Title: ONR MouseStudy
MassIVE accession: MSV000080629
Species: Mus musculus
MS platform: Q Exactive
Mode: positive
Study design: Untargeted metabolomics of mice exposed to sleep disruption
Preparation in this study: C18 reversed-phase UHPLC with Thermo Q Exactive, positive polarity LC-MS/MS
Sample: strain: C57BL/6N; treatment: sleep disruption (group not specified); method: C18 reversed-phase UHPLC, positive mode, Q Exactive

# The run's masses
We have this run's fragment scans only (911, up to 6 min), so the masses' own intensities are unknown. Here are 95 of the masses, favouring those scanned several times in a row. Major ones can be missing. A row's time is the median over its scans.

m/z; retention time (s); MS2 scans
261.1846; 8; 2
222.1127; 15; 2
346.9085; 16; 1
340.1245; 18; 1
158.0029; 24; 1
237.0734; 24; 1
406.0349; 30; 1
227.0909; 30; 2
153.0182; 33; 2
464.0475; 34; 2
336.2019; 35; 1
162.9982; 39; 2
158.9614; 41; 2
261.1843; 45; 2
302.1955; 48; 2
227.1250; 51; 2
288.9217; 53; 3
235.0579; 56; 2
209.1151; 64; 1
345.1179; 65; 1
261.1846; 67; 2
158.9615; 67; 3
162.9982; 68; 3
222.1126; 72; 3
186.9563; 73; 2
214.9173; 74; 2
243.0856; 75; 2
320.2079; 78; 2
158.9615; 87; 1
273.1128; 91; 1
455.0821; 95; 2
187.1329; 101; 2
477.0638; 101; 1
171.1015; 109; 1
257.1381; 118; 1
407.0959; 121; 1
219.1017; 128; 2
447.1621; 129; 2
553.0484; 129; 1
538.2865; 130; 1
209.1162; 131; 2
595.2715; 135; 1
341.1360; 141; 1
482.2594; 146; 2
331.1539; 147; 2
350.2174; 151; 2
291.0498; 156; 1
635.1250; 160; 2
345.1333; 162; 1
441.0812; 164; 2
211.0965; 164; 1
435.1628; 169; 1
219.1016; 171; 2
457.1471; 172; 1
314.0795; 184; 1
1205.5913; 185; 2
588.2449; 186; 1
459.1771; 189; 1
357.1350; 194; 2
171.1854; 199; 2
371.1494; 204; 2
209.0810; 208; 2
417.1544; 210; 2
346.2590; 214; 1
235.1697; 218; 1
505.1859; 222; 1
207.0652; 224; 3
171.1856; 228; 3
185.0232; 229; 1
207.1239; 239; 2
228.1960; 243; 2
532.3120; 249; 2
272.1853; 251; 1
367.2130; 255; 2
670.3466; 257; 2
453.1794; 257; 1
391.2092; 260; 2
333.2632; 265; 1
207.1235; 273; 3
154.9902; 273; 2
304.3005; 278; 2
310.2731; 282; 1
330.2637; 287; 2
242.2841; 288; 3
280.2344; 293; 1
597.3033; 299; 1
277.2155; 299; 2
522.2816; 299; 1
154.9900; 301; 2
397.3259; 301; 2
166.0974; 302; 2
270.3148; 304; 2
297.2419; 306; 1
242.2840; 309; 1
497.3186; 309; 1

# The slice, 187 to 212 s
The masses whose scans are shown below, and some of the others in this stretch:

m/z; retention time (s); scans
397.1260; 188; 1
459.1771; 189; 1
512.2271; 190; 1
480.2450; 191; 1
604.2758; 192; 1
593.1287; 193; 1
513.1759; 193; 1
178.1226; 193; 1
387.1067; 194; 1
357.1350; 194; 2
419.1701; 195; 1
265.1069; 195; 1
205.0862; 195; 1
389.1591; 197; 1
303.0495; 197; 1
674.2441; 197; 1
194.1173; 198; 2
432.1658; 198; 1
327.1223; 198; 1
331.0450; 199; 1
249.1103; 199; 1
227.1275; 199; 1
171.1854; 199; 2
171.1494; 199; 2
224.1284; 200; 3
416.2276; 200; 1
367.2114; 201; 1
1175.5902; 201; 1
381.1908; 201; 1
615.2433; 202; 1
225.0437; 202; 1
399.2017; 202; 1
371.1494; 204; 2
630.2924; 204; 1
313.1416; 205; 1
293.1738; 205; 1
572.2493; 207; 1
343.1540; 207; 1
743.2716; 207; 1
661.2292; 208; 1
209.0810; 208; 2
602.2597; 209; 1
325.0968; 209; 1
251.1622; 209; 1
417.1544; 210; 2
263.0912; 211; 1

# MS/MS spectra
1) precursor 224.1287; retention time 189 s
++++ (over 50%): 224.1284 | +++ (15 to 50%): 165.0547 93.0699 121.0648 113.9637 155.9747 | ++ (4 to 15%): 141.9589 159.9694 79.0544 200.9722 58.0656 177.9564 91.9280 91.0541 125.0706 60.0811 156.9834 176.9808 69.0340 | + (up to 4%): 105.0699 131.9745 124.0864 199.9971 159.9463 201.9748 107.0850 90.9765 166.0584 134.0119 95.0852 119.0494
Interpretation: Composition C12H18NO3+; not identified further.
Peak assignments: 58.0656 C3H8N+; 60.0811 C3H10N+; 69.0340 C4H5O+; 79.0544 C6H7+; 91.0541 C7H7+; 93.0699 C7H9+; 95.0852 C7H11+; 105.0699 C8H9+; 107.0850 C8H11+; 119.0494 C8H7O+; 121.0648 C8H9O+; 165.0547 C9H9O3+ (loss of C3H9N); 224.1284 C12H18NO3+ precursor

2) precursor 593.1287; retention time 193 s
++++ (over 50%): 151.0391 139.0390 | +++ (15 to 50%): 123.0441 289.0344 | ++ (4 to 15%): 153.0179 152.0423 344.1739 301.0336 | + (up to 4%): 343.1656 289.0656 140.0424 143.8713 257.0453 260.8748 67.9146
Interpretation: Ion formula probably C30H25O13+.
Peak assignments: 123.0441 C7H7O2+; 139.0390 C7H7O3+; 151.0391 C8H7O3+; 153.0179 C7H5O4+; 289.0344 C14H9O7+; 301.0336 C15H9O7+
Chance of each structure for C30H24O13 [M+H]+: O=C1c2c(O)cc(O)c(C3c4c(O)cc(O)cc4OC(c4ccc(O)c(O)c4)C3O)c2OC(c2ccc(O)c(O)c2)C1O: 0.08; Catechin-(2'->2')-taxifolin, O=C1c2c(O)cc(O)cc2OC(c2ccc(O)c(O)c2-c2c(C3Oc4cc(O)cc(O)c4CC3O)ccc(O)c2O)C1O: 0.05; O=C1c2c(cc(O)c(C3c4c(O)cc(O)cc4OC(c4ccc(O)c(O)c4)C3O)c2O)OC(c2ccc(O)c(O)c2)C1O: 0.04; other: 0.83

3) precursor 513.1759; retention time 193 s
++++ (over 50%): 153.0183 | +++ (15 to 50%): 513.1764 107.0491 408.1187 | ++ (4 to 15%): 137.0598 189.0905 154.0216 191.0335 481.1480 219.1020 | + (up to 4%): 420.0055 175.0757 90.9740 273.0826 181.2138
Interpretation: Tentative formulas, best first: C27H29O10+ 0.75. Assuming C27H29O10+: assigned ions: 481.1480 C26H25O9+, 219.1020 C13H15O3+, 191.0335 C10H7O4+, 189.0905 C12H13O2+, 153.0183 C7H5O4+, 137.0598 C8H9O2+, 107.0491 C7H7O+. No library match.

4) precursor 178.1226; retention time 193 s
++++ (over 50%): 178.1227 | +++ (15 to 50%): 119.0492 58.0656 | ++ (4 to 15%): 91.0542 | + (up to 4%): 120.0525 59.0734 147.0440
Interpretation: Composition C11H16NO+; not identified further. Class: Benzene and substituted derivatives.
Peak assignments: 58.0656 C3H8N+; 91.0542 C7H7+ (loss of C4H9NO); 119.0492 C8H7O+ (loss of C3H9N); 178.1227 C11H16NO+ precursor
Chance of each structure for C11H16NO [M]+: (3-formylphenyl)methyl-trimethylazanium, C[N+](C)(C)Cc1cccc(C=O)c1: 0.34; (2-formylphenyl)methyl-trimethylazanium, C[N+](C)(C)Cc1ccccc1C=O: 0.27; trimethyl(phenacyl)azanium, C[N+](C)(C)CC(=O)c1ccccc1: 0.16; (4-formylphenyl)methyl-trimethylazanium, C[N+](C)(C)Cc1ccc(C=O)cc1: 0.04; other: 0.19

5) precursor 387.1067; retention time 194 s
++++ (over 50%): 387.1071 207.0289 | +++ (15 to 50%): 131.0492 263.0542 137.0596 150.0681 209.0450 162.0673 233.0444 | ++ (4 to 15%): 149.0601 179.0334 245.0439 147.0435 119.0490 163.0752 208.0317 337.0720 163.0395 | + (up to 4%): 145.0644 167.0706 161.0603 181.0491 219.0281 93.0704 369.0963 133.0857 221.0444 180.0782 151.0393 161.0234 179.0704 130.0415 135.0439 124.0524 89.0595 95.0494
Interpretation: Likely formula C20H18O8 ([M+H]+, ion C20H19O8+). Class: Coumarinolignans.
Peak assignments: 89.0595 C4H9O2+; 93.0704 C7H9+; 95.0494 C6H7O+; 119.0490 C8H7O+; 131.0492 C9H7O+; 135.0439 C8H7O2+; 137.0596 C8H9O2+; 145.0644 C10H9O+; 147.0435 C9H7O2+; 149.0601 C9H9O2+; 150.0681 C9H10O2+•; 151.0393 C8H7O3+; 161.0234 C9H5O3+; 161.0603 C10H9O2+; 162.0673 C10H10O2+•; 163.0395 C9H7O3+; 163.0752 C10H11O2+; 167.0706 C9H11O3+; 179.0334 C9H7O4+; 179.0704 C10H11O3+; 181.0491 C9H9O4+; 207.0289 C10H7O5+; 209.0450 C10H9O5+; 219.0281 C11H7O5+; 221.0444 C11H9O5+; 233.0444 C12H9O5+; 245.0439 C13H9O5+; 263.0542 C13H11O6+; 337.0720 C19H13O6+; 369.0963 C20H17O7+ (loss of H2O); 387.1071 C20H19O8+ precursor
Chance of each structure for C20H18O8 [M+H]+: Cleomiscosin B, COc1cc(C2Oc3c(c(OC)cc4ccc(=O)oc34)OC2CO)ccc1O: 0.13; Cleomiscosin A, COc1cc(C2Oc3c(OC)cc4ccc(=O)oc4c3OC2CO)ccc1O: 0.12; other: 0.75

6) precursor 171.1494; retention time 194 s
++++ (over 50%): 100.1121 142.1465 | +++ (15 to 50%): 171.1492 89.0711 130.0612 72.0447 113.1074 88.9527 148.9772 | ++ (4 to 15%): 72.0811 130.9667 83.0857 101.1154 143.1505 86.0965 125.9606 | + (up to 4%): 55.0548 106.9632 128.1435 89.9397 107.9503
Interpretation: Likely formula C9H18N2O ([M+H]+, ion C9H19N2O+).
Peak assignments: 72.0447 C3H6NO+ (loss of C6H13N); 72.0811 C4H10N+ (loss of C5H9NO); 83.0857 C6H11+ (loss of C3H8N2O); 86.0965 C5H12N+ (loss of C4H7NO); 89.0711 C3H9N2O+ (loss of C6H10); 100.1121 C6H14N+ (loss of C3H5NO); 113.1074 C6H13N2+ (loss of C3H6O); 171.1492 C9H19N2O+ precursor

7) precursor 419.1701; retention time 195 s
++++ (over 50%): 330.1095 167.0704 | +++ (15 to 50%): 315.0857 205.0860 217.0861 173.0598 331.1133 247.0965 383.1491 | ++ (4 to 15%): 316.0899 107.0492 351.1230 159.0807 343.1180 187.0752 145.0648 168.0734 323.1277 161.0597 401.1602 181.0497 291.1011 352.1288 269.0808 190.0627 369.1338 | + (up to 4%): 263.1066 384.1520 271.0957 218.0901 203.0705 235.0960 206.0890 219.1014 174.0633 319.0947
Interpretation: C22H26O8, [M+H]+: syringaresinol or an isomer (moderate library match). COc1cc(C2OCC3C(c4cc(OC)c(O)c(OC)c4)OCC23)cc(OC)c1O. Class: Lignans, neolignans and related compounds / Furanoid lignans.
Peak assignments: 107.0492 C7H7O+; 145.0648 C10H9O+; 167.0704 C9H11O3+; 173.0598 C11H9O2+; 181.0497 C9H9O4+; 187.0752 C12H11O2+; 203.0705 C12H11O3+; 205.0860 C12H13O3+; 217.0861 C13H13O3+; 219.1014 C13H15O3+; 235.0960 C13H15O4+; 247.0965 C14H15O4+; 291.1011 C19H15O3+; 315.0857 C17H15O6+; 330.1095 C18H18O6+•; 343.1180 C19H19O6+ (loss of C3H8O2); 351.1230 C21H19O5+

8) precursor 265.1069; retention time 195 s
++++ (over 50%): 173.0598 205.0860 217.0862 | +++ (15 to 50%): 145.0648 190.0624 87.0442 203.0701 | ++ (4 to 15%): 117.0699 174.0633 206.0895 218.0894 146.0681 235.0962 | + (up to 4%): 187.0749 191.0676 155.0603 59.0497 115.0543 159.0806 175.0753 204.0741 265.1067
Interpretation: Composition C14H17O5+; not identified further.
Peak assignments: 87.0442 C4H7O2+; 117.0699 C9H9+; 145.0648 C10H9O+; 173.0598 C11H9O2+ (loss of C3H8O3); 190.0624 C11H10O3+•; 203.0701 C12H11O3+ (loss of C2H6O2); 205.0860 C12H13O3+ (loss of C2H4O2); 217.0862 C13H13O3+ (loss of CH4O2); 235.0962 C13H15O4+ (loss of CH2O); 265.1067 C14H17O5+ precursor

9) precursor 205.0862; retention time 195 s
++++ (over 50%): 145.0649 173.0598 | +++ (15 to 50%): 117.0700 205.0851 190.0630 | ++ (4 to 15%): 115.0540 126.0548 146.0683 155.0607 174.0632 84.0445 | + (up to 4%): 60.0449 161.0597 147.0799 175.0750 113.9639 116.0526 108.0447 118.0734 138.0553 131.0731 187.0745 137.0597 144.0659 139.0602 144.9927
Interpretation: Composition C12H13O3+; not identified further.
Peak assignments: 115.0540 C9H7+ (loss of C3H6O3); 117.0700 C9H9+ (loss of C3H4O3); 145.0649 C10H9O+ (loss of C2H4O2); 173.0598 C11H9O2+ (loss of CH4O); 190.0630 C11H10O3+•; 205.0851 C12H13O3+ precursor

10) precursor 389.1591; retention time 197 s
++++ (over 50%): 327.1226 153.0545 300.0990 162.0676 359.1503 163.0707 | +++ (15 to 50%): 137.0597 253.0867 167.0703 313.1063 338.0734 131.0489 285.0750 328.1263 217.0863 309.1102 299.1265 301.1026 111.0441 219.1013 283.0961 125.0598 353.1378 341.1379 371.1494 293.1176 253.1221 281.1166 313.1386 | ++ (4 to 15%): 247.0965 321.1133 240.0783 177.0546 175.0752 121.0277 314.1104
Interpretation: Likely formula C21H24O7 ([M+H]+, ion C21H25O7+).
Peak assignments: 111.0441 C6H7O2+; 121.0277 C7H5O2+; 125.0598 C7H9O2+; 131.0489 C9H7O+; 137.0597 C8H9O2+; 153.0545 C8H9O3+; 162.0676 C10H10O2+•; 167.0703 C9H11O3+; 175.0752 C11H11O2+; 177.0546 C10H9O3+; 217.0863 C13H13O3+; 219.1013 C13H15O3+; 240.0783 C15H12O3+•; 247.0965 C14H15O4+; 253.0867 C16H13O3+; 253.1221 C17H17O2+; 281.1166 C18H17O3+; 283.0961 C17H15O4+; 285.0750 C16H13O5+; 293.1176 C19H17O3+; 299.1265 C18H19O4+ (loss of C3H6O3); 300.0990 C17H16O5+•; 313.1063 C18H17O5+ (loss of C3H8O2); 321.1133 C20H17O4+; 327.1226 C19H19O5+ (loss of C2H6O2); 341.1379 C20H21O5+ (loss of CH4O2); 353.1378 C21H21O5+ (loss of 2 H2O); 359.1503 C20H23O6+ (loss of CH2O); 371.1494 C21H23O6+ (loss of H2O)
Chance of each structure for C21H24O7 [M+H]+: Medioresil, COc1cc(C2OCC3C(c4cc(OC)c(O)c(OC)c4)OCC23)ccc1O: 0.25; Simulanol, COc1cc(C2Oc3c(OC)cc(C=CCO)cc3C2CO)cc(OC)c1O: 0.09; other: 0.66

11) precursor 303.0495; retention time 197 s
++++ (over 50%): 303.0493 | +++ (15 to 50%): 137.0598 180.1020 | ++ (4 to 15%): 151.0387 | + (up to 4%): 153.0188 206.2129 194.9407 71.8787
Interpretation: Ion formula probably C15H11O7+.

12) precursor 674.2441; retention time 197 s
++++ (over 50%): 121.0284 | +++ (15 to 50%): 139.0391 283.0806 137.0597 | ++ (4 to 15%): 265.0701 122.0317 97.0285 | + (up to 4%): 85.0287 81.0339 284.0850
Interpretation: Likely formula C33H36O14 ([M+NH4]+, ion C33H40NO14+). Class: Lignan glycosides.
Peak assignments: 97.0285 C5H5O2+; 121.0284 C7H5O2+; 137.0597 C8H9O2+; 139.0391 C7H7O3+; 265.0701 C13H13O6+; 283.0806 C13H15O7+
Chance of each structure for C33H36O14 [M+NH4]+: COc1cc(C2OCC3C(c4ccc(OC5OC(COC(=O)c6ccc(O)cc6)C(O)C(O)C5O)c(OC)c4)OCC23O)ccc1O (in silico): 0.15; other: 0.85

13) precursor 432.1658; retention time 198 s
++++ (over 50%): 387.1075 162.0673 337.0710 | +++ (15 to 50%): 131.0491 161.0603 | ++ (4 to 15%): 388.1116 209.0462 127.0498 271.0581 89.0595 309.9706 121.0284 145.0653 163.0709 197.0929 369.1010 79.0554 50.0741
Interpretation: Likely formula C22H22O8 ([M+NH4]+, ion C22H26NO8+). Class: Coumarinolignans.
Peak assignments: 89.0595 C4H9O2+; 121.0284 C7H5O2+; 131.0491 C9H7O+; 145.0653 C10H9O+; 161.0603 C10H9O2+; 162.0673 C10H10O2+•; 209.0462 C13H7NO2+•; 337.0710 C19H13O6+; 387.1075 C20H19O8+ (loss of C2H7N)
Chance of each structure for C22H22O8 [M+NH4]+: CCOc1ccc(C2Oc3c(c(OC)cc4ccc(=O)oc34)OC2CO)cc1OC: 0.12; other: 0.88

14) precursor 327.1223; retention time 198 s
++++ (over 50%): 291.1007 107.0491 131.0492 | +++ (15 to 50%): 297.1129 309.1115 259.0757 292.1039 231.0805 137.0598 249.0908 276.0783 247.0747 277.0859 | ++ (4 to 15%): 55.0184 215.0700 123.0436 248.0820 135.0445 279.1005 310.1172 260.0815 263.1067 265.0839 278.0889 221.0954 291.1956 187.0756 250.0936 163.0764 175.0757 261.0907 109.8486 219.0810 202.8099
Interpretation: Composition C19H19O5+; not identified further.
Peak assignments: 55.0184 C3H3O+; 107.0491 C7H7O+; 123.0436 C7H7O2+; 131.0492 C9H7O+; 135.0445 C8H7O2+; 137.0598 C8H9O2+; 163.0764 C10H11O2+; 175.0757 C11H11O2+; 187.0756 C12H11O2+; 215.0700 C13H11O3+; 219.0810 C16H11O+; 221.0954 C16H13O+; 231.0805 C17H11O+; 247.0747 C17H11O2+; 248.0820 C17H12O2+•; 249.0908 C17H13O2+ (loss of C2H6O3); 259.0757 C18H11O2+; 261.0907 C18H13O2+; 263.1067 C18H15O2+ (loss of CH2O2 + H2O); 276.0783 C18H12O3+•; 277.0859 C18H13O3+; 279.1005 C18H15O3+ (loss of CH4O2); 291.1007 C19H15O3+ (loss of 2 H2O); 297.1129 C18H17O4+ (loss of CH2O); 309.1115 C19H17O4+ (loss of H2O)

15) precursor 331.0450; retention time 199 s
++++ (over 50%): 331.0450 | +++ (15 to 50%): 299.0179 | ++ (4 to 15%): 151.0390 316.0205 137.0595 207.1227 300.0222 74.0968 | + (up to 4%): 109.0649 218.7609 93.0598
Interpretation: Ion formula probably C16H11O8+.
Peak assignments: 151.0390 C8H7O3+; 316.0205 C15H8O8+•; 331.0450 C16H11O8+ precursor

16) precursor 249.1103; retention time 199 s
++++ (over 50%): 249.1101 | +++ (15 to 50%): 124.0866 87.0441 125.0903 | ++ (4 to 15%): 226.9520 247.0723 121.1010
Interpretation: Ion formula probably C12H18NaO4+. A better scan would help confirm this.
Peak assignments: 87.0441 C4H7O2+; 121.1010 C9H13+; 249.1101 C12H18NaO4+ precursor

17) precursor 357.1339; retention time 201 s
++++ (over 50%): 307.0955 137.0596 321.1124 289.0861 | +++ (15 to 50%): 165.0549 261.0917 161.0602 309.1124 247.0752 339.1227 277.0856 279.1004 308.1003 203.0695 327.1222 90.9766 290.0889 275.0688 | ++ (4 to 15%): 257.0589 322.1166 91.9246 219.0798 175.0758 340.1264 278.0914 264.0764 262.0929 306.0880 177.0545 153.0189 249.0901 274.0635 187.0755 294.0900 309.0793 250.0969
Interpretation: Composition C20H21O6+; not identified further.
Peak assignments: 137.0596 C8H9O2+; 153.0189 C7H5O4+; 161.0602 C10H9O2+; 165.0549 C9H9O3+; 175.0758 C11H11O2+; 177.0545 C10H9O3+; 187.0755 C12H11O2+; 203.0695 C12H11O3+; 219.0798 C16H11O+; 247.0752 C17H11O2+; 249.0901 C17H13O2+; 261.0917 C18H13O2+; 275.0688 C18H11O3+; 277.0856 C18H13O3+; 279.1004 C18H15O3+ (loss of C2H6O3); 289.0861 C19H13O3+; 307.0955 C19H15O4+; 309.1124 C19H17O4+ (loss of CH4O2); 321.1124 C20H17O4+ (loss of 2 H2O); 327.1222 C19H19O5+ (loss of CH2O); 339.1227 C20H19O5+ (loss of H2O)

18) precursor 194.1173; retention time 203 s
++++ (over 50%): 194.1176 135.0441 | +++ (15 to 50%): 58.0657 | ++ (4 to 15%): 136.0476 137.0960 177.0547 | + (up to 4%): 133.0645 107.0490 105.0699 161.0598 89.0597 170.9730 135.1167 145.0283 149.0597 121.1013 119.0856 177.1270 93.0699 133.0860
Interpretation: Composition C11H16NO2+; not identified further.
Peak assignments: 58.0657 C3H8N+; 105.0699 C8H9+ (loss of C3H7NO2); 107.0490 C7H7O+ (loss of C4H9NO); 121.1013 C9H13+ (loss of C2H3NO2); 133.0645 C9H9O+ (loss of C2H7NO); 135.0441 C8H7O2+ (loss of C3H9N); 135.1167 C10H15+ (loss of CHNO2); 137.0960 C9H13O+ (loss of C2H3NO); 149.0597 C9H9O2+ (loss of C2H7N); 194.1176 C11H16NO2+ precursor
Chance of each structure for C11H16NO2 [M]+: (4-carboxyphenyl)methyl-trimethylazanium, C[N+](C)(C)Cc1ccc(C(=O)O)cc1: 0.15; other: 0.85

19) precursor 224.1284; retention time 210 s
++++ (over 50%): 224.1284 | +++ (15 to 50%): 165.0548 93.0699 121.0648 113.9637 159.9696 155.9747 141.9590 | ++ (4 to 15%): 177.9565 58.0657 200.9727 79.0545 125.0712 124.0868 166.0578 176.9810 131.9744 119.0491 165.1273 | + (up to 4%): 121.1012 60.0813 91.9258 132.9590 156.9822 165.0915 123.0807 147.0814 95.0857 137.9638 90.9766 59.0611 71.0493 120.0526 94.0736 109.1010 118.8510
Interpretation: Composition C12H18NO3+; not identified further.

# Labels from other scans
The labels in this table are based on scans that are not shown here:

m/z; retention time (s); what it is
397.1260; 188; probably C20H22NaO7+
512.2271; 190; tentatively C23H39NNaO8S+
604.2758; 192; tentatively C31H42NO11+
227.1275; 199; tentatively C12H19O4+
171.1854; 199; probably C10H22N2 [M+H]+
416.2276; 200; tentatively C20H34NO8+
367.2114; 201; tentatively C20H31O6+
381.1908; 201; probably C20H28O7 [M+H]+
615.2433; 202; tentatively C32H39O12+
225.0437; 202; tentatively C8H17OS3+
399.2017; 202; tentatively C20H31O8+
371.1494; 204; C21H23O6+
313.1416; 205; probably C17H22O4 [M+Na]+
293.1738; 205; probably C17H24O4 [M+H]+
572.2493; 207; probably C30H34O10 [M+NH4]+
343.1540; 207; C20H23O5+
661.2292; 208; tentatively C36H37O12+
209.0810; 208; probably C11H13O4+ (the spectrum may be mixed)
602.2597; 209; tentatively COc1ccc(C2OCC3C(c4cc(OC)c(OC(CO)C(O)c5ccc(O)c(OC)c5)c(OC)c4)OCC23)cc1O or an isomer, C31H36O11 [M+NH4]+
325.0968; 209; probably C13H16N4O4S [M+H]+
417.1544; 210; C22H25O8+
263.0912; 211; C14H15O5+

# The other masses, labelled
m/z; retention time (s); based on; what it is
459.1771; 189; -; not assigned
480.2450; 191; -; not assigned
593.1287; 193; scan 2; tentatively C30H25O13+
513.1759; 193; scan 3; not assigned
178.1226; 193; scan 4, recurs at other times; C11H16NO+ (perhaps background, or a peak's tail)
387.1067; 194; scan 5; probably C20H18O8 [M+H]+
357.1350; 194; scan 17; C20H21O6+
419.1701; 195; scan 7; tentatively syringaresinol or an isomer, C22H26O8 [M+H]+
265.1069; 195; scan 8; C14H17O5+
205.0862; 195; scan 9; C12H13O3+
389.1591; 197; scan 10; probably C21H24O7 [M+H]+
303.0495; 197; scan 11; tentatively C15H11O7+
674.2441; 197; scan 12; probably C33H36O14 [M+NH4]+
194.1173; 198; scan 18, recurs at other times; C11H16NO2+ (perhaps background, or a peak's tail)
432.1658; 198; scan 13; probably C22H22O8 [M+NH4]+
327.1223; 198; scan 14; C19H19O5+
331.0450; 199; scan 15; tentatively C16H11O8+
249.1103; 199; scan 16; tentatively C12H18NaO4+
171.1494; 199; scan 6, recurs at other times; probably C9H18N2O [M+H]+ (perhaps background, or a peak's tail)
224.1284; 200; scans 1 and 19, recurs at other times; C12H18NO3+ (perhaps background, or a peak's tail)
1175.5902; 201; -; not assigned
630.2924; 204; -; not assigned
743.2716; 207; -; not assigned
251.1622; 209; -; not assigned